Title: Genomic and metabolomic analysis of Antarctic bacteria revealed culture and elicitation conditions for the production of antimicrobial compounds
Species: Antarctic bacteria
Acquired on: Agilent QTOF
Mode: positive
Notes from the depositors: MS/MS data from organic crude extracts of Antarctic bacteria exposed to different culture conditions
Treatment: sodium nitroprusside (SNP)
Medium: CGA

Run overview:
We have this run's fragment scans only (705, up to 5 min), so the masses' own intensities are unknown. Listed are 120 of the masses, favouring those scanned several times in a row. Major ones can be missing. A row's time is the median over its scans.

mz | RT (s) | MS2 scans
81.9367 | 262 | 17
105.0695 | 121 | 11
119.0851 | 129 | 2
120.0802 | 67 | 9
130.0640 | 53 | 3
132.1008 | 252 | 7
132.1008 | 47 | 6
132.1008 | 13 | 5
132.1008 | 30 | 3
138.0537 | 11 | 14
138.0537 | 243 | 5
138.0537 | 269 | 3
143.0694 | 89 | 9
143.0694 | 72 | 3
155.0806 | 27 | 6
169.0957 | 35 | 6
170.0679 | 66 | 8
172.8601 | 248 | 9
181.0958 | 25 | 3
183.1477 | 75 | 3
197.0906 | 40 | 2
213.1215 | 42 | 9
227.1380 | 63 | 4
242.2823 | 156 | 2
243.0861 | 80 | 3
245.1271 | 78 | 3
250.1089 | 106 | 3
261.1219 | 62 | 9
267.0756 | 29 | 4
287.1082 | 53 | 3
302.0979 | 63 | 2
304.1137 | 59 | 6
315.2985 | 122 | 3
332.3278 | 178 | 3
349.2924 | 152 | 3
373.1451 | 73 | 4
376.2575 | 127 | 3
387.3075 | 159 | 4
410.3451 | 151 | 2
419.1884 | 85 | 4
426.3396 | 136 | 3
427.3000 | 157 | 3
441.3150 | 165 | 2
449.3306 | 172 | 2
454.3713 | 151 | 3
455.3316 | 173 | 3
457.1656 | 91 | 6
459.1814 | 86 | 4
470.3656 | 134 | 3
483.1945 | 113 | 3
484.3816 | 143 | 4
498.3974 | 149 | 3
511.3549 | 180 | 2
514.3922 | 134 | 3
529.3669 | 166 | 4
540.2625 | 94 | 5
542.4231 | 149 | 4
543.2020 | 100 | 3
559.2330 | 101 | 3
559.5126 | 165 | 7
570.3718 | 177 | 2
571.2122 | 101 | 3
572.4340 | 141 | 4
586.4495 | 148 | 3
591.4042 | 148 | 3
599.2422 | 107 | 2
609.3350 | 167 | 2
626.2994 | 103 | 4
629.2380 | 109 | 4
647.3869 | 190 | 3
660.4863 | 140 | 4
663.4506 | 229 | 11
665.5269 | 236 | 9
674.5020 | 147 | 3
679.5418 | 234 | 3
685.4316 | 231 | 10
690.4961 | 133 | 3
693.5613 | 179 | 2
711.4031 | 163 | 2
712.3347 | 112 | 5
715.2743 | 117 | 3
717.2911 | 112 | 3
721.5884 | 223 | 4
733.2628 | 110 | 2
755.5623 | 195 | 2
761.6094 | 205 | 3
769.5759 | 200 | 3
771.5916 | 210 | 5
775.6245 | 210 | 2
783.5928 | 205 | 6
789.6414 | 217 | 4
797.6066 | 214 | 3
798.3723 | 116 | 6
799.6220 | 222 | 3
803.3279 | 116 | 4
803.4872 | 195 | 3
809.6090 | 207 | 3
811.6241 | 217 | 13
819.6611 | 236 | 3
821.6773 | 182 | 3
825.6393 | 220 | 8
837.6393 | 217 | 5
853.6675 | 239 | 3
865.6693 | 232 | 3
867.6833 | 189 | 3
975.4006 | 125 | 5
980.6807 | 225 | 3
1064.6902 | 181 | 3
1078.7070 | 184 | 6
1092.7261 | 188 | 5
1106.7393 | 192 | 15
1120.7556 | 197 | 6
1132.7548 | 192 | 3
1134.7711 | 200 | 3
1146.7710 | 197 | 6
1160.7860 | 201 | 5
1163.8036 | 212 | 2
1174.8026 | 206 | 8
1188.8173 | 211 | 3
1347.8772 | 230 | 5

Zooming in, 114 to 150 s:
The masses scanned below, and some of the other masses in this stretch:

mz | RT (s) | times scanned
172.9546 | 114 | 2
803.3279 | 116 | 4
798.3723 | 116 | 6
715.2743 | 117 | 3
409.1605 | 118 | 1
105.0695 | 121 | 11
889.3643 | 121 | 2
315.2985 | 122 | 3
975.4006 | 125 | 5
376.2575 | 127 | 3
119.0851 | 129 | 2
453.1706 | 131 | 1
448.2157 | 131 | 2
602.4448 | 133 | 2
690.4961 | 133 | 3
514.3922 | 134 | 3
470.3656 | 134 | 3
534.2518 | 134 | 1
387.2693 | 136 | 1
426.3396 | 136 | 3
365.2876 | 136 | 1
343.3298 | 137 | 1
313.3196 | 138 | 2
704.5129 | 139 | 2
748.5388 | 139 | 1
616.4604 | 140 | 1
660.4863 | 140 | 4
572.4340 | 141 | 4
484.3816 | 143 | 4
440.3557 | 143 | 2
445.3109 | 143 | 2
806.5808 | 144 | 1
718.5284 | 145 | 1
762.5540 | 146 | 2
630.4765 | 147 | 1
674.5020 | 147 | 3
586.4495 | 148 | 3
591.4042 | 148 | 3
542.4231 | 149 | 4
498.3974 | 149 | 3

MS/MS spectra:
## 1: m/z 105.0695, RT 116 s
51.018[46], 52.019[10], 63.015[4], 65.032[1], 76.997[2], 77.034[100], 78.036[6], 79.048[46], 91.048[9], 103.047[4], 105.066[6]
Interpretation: Ion formula probably C8H9+. This scan alone may not settle the call. Much of the strong signal is not assigned to this ion.

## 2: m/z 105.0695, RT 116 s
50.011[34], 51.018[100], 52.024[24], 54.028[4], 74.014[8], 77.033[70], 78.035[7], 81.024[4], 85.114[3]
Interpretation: Ion formula probably C8H9+. This scan alone may not settle the call. Much of the strong signal is not assigned to this ion.

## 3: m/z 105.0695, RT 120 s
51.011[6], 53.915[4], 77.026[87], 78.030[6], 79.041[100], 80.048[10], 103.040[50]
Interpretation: Composition C8H9+; not identified further. This scan alone may not settle the call.

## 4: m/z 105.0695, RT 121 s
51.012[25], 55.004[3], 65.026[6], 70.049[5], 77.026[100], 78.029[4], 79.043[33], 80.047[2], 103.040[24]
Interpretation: Composition C8H9+; not identified further. This scan alone may not settle the call. Much of the strong signal is not assigned to this ion.

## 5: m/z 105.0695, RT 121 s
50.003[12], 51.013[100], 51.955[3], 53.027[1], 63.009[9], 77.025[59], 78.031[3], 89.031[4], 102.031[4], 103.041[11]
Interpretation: Ion formula probably C8H9+. Much of the strong signal is not assigned to this ion.

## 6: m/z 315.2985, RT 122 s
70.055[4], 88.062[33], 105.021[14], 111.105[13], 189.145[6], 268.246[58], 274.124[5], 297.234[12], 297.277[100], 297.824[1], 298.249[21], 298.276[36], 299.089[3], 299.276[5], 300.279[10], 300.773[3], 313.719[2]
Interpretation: Composition C18H39N2O2+; not identified further. This scan alone may not settle the call. Much of the strong signal is not assigned to this ion.

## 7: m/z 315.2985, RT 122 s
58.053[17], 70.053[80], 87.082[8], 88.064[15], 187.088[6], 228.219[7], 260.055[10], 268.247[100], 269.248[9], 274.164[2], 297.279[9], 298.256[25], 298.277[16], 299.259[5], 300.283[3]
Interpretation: Composition C18H39N2O2+; not identified further. This scan alone may not settle the call. Much of the strong signal is not assigned to this ion.

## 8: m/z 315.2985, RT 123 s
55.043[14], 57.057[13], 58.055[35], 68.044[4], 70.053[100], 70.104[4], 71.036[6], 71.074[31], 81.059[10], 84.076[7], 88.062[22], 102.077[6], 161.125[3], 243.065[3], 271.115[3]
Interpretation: Likely formula C18H38N2O2 ([M+H]+, ion C18H39N2O2+). This scan alone may not settle the call. Confidence 0.85.

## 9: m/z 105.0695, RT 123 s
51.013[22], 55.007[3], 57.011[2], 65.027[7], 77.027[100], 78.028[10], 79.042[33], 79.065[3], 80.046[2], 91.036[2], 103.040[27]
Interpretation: Ion formula probably C8H9+. This scan alone may not settle the call. Much of the strong signal is not assigned to this ion.

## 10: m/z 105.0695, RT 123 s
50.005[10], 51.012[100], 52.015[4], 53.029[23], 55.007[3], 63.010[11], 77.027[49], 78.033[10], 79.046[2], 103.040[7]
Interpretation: Ion formula probably C8H9+. Much of the strong signal is not assigned to this ion.

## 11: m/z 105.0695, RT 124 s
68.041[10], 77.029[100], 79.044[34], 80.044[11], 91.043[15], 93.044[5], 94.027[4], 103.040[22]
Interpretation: Ion formula probably C8H9+.

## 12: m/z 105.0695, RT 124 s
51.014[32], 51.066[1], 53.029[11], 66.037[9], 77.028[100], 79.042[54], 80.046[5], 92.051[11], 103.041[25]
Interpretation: Ion formula probably C8H9+. This scan alone may not settle the call. Much of the strong signal is not assigned to this ion.

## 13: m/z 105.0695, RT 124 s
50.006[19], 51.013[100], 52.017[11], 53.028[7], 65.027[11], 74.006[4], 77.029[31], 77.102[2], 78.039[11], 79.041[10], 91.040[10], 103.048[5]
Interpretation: Ion formula probably C8H9+. Much of the strong signal is not assigned to this ion.

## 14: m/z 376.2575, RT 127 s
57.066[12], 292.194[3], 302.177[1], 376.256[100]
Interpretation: Ion formula probably C21H34N3O3+. This scan alone may not settle the call.

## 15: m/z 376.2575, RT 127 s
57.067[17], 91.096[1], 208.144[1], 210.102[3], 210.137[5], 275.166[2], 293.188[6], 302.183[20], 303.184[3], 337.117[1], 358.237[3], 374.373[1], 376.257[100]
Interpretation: Ion formula probably C21H34N3O3+. This scan alone may not settle the call.

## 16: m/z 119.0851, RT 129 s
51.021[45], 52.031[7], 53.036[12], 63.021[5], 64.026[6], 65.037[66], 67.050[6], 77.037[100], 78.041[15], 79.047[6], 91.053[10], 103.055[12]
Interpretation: Composition C9H11+; not identified further. This scan alone may not settle the call. Much of the strong signal is not assigned to this ion.

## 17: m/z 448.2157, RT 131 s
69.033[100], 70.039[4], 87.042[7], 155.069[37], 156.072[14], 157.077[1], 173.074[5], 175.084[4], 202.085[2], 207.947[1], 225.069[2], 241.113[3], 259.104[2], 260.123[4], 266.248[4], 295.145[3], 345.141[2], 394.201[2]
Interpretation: Likely formula C20H30O10 ([M+NH4]+, ion C20H34NO10+). Confidence 0.89. Likely class: Carboxylic acids and derivatives. This scan alone may not settle the call.
Possible structures for C20H30O10 [M+NH4]+ (probability):
  0.42 CC1CC(=O)OC(C)CC(=O)OC(C)CC(=O)OC(C)CC(=O)OC(C)CC(=O)O1
  0.58 none of these

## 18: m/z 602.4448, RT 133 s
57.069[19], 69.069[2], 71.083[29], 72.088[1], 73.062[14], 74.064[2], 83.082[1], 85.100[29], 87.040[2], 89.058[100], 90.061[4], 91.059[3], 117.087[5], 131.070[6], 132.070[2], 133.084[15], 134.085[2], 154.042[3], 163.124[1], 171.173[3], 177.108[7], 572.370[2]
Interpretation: [M+NH4]+ of C29H60O11; best candidate, uncertain: CCCCCCCCCOCCOCCOCCOCCOCCOCCOCCOCCOCCOCCO. Confidence 0.59. Likely class: Organooxygen compounds.
Possible structures for C29H60O11 [M+NH4]+ (probability):
  0.59 CCCCCCCCCOCCOCCOCCOCCOCCOCCOCCOCCOCCOCCO
  0.41 none of these

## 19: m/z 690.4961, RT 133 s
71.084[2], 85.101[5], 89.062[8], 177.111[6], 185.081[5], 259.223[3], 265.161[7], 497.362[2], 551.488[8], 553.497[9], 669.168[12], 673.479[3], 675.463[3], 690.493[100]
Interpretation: Ion formula probably C33H72NO13+. This scan alone may not settle the call.

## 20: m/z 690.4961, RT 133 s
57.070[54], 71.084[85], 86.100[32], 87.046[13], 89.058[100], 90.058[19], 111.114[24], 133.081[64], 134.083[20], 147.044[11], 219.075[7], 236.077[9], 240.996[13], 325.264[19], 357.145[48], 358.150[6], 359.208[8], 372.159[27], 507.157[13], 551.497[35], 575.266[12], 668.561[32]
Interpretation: [M+NH4]+ of C33H68O13; best candidate, uncertain: CCCCCCCCCOCCOCCOCCOCCOCCOCCOCCOCCOCCOCCOCCOCCO.

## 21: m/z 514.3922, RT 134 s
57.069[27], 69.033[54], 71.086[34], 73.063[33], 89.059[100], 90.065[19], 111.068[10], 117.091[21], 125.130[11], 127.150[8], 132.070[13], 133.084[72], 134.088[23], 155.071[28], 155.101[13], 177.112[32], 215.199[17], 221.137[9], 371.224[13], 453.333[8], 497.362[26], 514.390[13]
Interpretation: Precursor loses NH3 to 497.362. [M+NH4]+ of C25H52O9; best candidate, uncertain: CCCCCCCCCOCCOCCOCCOCCOCCOCCOCCOCCO. Confidence 0.68.
Possible structures for C25H52O9 [M+NH4]+ (probability):
  0.68 CCCCCCCCCOCCOCCOCCOCCOCCOCCOCCOCCO
  0.32 none of these

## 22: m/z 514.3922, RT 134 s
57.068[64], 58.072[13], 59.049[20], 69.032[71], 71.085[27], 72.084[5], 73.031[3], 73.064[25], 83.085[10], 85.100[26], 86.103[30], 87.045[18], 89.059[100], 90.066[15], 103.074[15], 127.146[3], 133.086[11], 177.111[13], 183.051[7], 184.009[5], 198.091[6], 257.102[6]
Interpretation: Likely formula C25H52O9 ([M+NH4]+, ion C25H56NO9+). Confidence 0.89. Likely class: Organooxygen compounds.
Possible structures for C25H52O9 [M+NH4]+ (probability):
  0.46 CCCCCCCCCOCCOCCOCCOCCOCCOCCOCCOCCO
  0.03 CC(C)CCCCCCOCCOCCOCCOCCOCCOCCOCCOCCO (in silico)
  0.51 none of these

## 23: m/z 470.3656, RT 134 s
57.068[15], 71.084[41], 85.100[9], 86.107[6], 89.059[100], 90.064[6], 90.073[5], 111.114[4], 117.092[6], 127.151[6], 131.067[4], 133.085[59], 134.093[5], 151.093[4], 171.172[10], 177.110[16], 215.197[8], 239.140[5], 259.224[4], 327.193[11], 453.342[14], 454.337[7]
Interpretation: Precursor loses NH3 to 453.342. Tentatively CCCCCCCCCOCCOCCOCCOCCOCCOCCOCCO or a related isomer (C23H48O8, [M+NH4]+). Confidence 0.52. Likely class: Organooxygen compounds.
Possible structures for C23H48O8 [M+NH4]+ (probability):
  0.41 CCCCCCCCCOCCOCCOCCOCCOCCOCCOCCO
  0.03 CCC(C)CCCCCOCCOCCOCCOCCOCCOCCOCCO (in silico)
  0.03 CC(C)CCCCCCOCCOCCOCCOCCOCCOCCOCCO (in silico)
  0.53 none of these

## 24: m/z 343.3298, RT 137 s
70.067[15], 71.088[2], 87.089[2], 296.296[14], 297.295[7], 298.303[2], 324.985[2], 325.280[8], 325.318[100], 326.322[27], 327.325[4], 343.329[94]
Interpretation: Precursor loses H2O to 325.318. Ion formula probably C20H43N2O2+. Another ion of the same compound would help confirm this. Confidence 0.73.

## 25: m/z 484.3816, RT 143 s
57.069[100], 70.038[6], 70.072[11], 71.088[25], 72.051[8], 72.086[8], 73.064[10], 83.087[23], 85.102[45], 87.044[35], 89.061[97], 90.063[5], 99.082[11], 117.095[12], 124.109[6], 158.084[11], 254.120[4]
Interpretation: Likely formula C24H50O8 ([M+NH4]+, ion C24H54NO8+). Confidence 0.93. Likely class: Organooxygen compounds.
Possible structures for C24H50O8 [M+NH4]+ (probability):
  0.48 CCCCCCCCCCOCCOCCOCCOCCOCCOCCOCCO
  0.52 none of these

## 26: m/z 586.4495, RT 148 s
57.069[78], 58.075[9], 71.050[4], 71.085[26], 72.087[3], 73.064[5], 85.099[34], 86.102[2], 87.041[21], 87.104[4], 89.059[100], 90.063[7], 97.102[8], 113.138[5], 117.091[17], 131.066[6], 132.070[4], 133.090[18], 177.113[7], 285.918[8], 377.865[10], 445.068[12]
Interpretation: Likely formula C29H60O10 ([M+NH4]+, ion C29H64NO10+). Confidence 0.94. Likely class: Organooxygen compounds.
Possible structures for C29H60O10 [M+NH4]+ (probability):
  0.52 CCCCCCCCCCCOCCOCCOCCOCCOCCOCCOCCOCCOCCO
  0.48 none of these

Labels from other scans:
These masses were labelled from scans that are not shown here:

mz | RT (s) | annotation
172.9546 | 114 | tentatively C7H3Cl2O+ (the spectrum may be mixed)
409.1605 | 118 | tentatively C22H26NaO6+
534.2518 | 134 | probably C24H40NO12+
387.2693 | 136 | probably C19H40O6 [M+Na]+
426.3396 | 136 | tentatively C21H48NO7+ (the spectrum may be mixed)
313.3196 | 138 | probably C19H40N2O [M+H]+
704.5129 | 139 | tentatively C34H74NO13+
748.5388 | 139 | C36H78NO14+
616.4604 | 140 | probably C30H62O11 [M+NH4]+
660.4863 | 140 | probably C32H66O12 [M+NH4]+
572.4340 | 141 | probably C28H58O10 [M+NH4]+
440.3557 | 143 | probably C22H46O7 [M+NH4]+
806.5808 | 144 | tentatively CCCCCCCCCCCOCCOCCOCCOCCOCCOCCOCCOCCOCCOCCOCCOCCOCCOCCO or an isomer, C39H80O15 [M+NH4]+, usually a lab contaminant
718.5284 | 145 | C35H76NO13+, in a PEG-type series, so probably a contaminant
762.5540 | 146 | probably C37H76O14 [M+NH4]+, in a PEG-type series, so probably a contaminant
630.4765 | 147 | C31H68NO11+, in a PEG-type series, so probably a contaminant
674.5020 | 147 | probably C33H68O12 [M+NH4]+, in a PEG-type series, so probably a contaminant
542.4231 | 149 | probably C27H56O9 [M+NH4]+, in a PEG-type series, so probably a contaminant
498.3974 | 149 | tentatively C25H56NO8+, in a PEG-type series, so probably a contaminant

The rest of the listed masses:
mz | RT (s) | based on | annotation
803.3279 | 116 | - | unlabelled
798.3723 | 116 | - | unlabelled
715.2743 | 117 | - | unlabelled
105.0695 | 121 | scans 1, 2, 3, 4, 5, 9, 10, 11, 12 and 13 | tentatively C8H9+ (the spectrum may be mixed)
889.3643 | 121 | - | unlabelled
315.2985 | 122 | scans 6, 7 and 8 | probably C18H38N2O2 [M+H]+
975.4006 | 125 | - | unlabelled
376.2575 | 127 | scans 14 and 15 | tentatively C21H34N3O3+
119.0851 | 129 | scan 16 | probably C9H11+ (the spectrum may be mixed)
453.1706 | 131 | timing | probably [M+Na]+ of the molecule that gives 448.2157 (C20H30O10)
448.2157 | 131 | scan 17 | probably C20H30O10 [M+NH4]+
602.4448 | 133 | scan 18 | tentatively CCCCCCCCCOCCOCCOCCOCCOCCOCCOCCOCCOCCOCCO, C29H60O11 [M+NH4]+, usually a lab contaminant
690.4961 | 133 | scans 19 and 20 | tentatively CCCCCCCCCOCCOCCOCCOCCOCCOCCOCCOCCOCCOCCOCCOCCO, C33H68O13 [M+NH4]+, usually a lab contaminant
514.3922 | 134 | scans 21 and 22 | tentatively CCCCCCCCCOCCOCCOCCOCCOCCOCCOCCOCCO, C25H52O9 [M+NH4]+, usually a lab contaminant
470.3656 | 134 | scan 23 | tentatively CCCCCCCCCOCCOCCOCCOCCOCCOCCOCCO or an isomer, C23H48O8 [M+NH4]+, usually a lab contaminant
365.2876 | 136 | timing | probably [M+H]+ of the molecule that gives 387.2693 (C19H40O6)
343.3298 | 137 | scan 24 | tentatively C20H43N2O2+
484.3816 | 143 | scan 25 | probably C24H50O8 [M+NH4]+
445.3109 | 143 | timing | probably [M+Na]+ of the molecule that gives 440.3557 (C22H46O7)
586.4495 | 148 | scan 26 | probably C29H60O10 [M+NH4]+, in a PEG-type series, so probably a contaminant
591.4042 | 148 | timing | probably [M+Na]+ of the molecule that gives 586.4495 (C29H60O10), in a PEG-type series, so probably a contaminant

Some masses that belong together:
- At 131 s, 2 masses probably come from one molecule, C20H30O10: 448.2157 [M+NH4]+ and 453.1706 [M+Na]+.
- At 136 s, 2 masses probably come from one molecule, C19H40O6: 387.2693 [M+Na]+ and 365.2876 [M+H]+.
- At 143 s, 2 masses probably come from one molecule, C22H46O7: 440.3557 [M+NH4]+ and 445.3109 [M+Na]+.
- At 148 s, 2 masses probably come from one molecule, C29H60O10, in a PEG-type series, so probably a contaminant: 586.4495 [M+NH4]+ and 591.4042 [M+Na]+.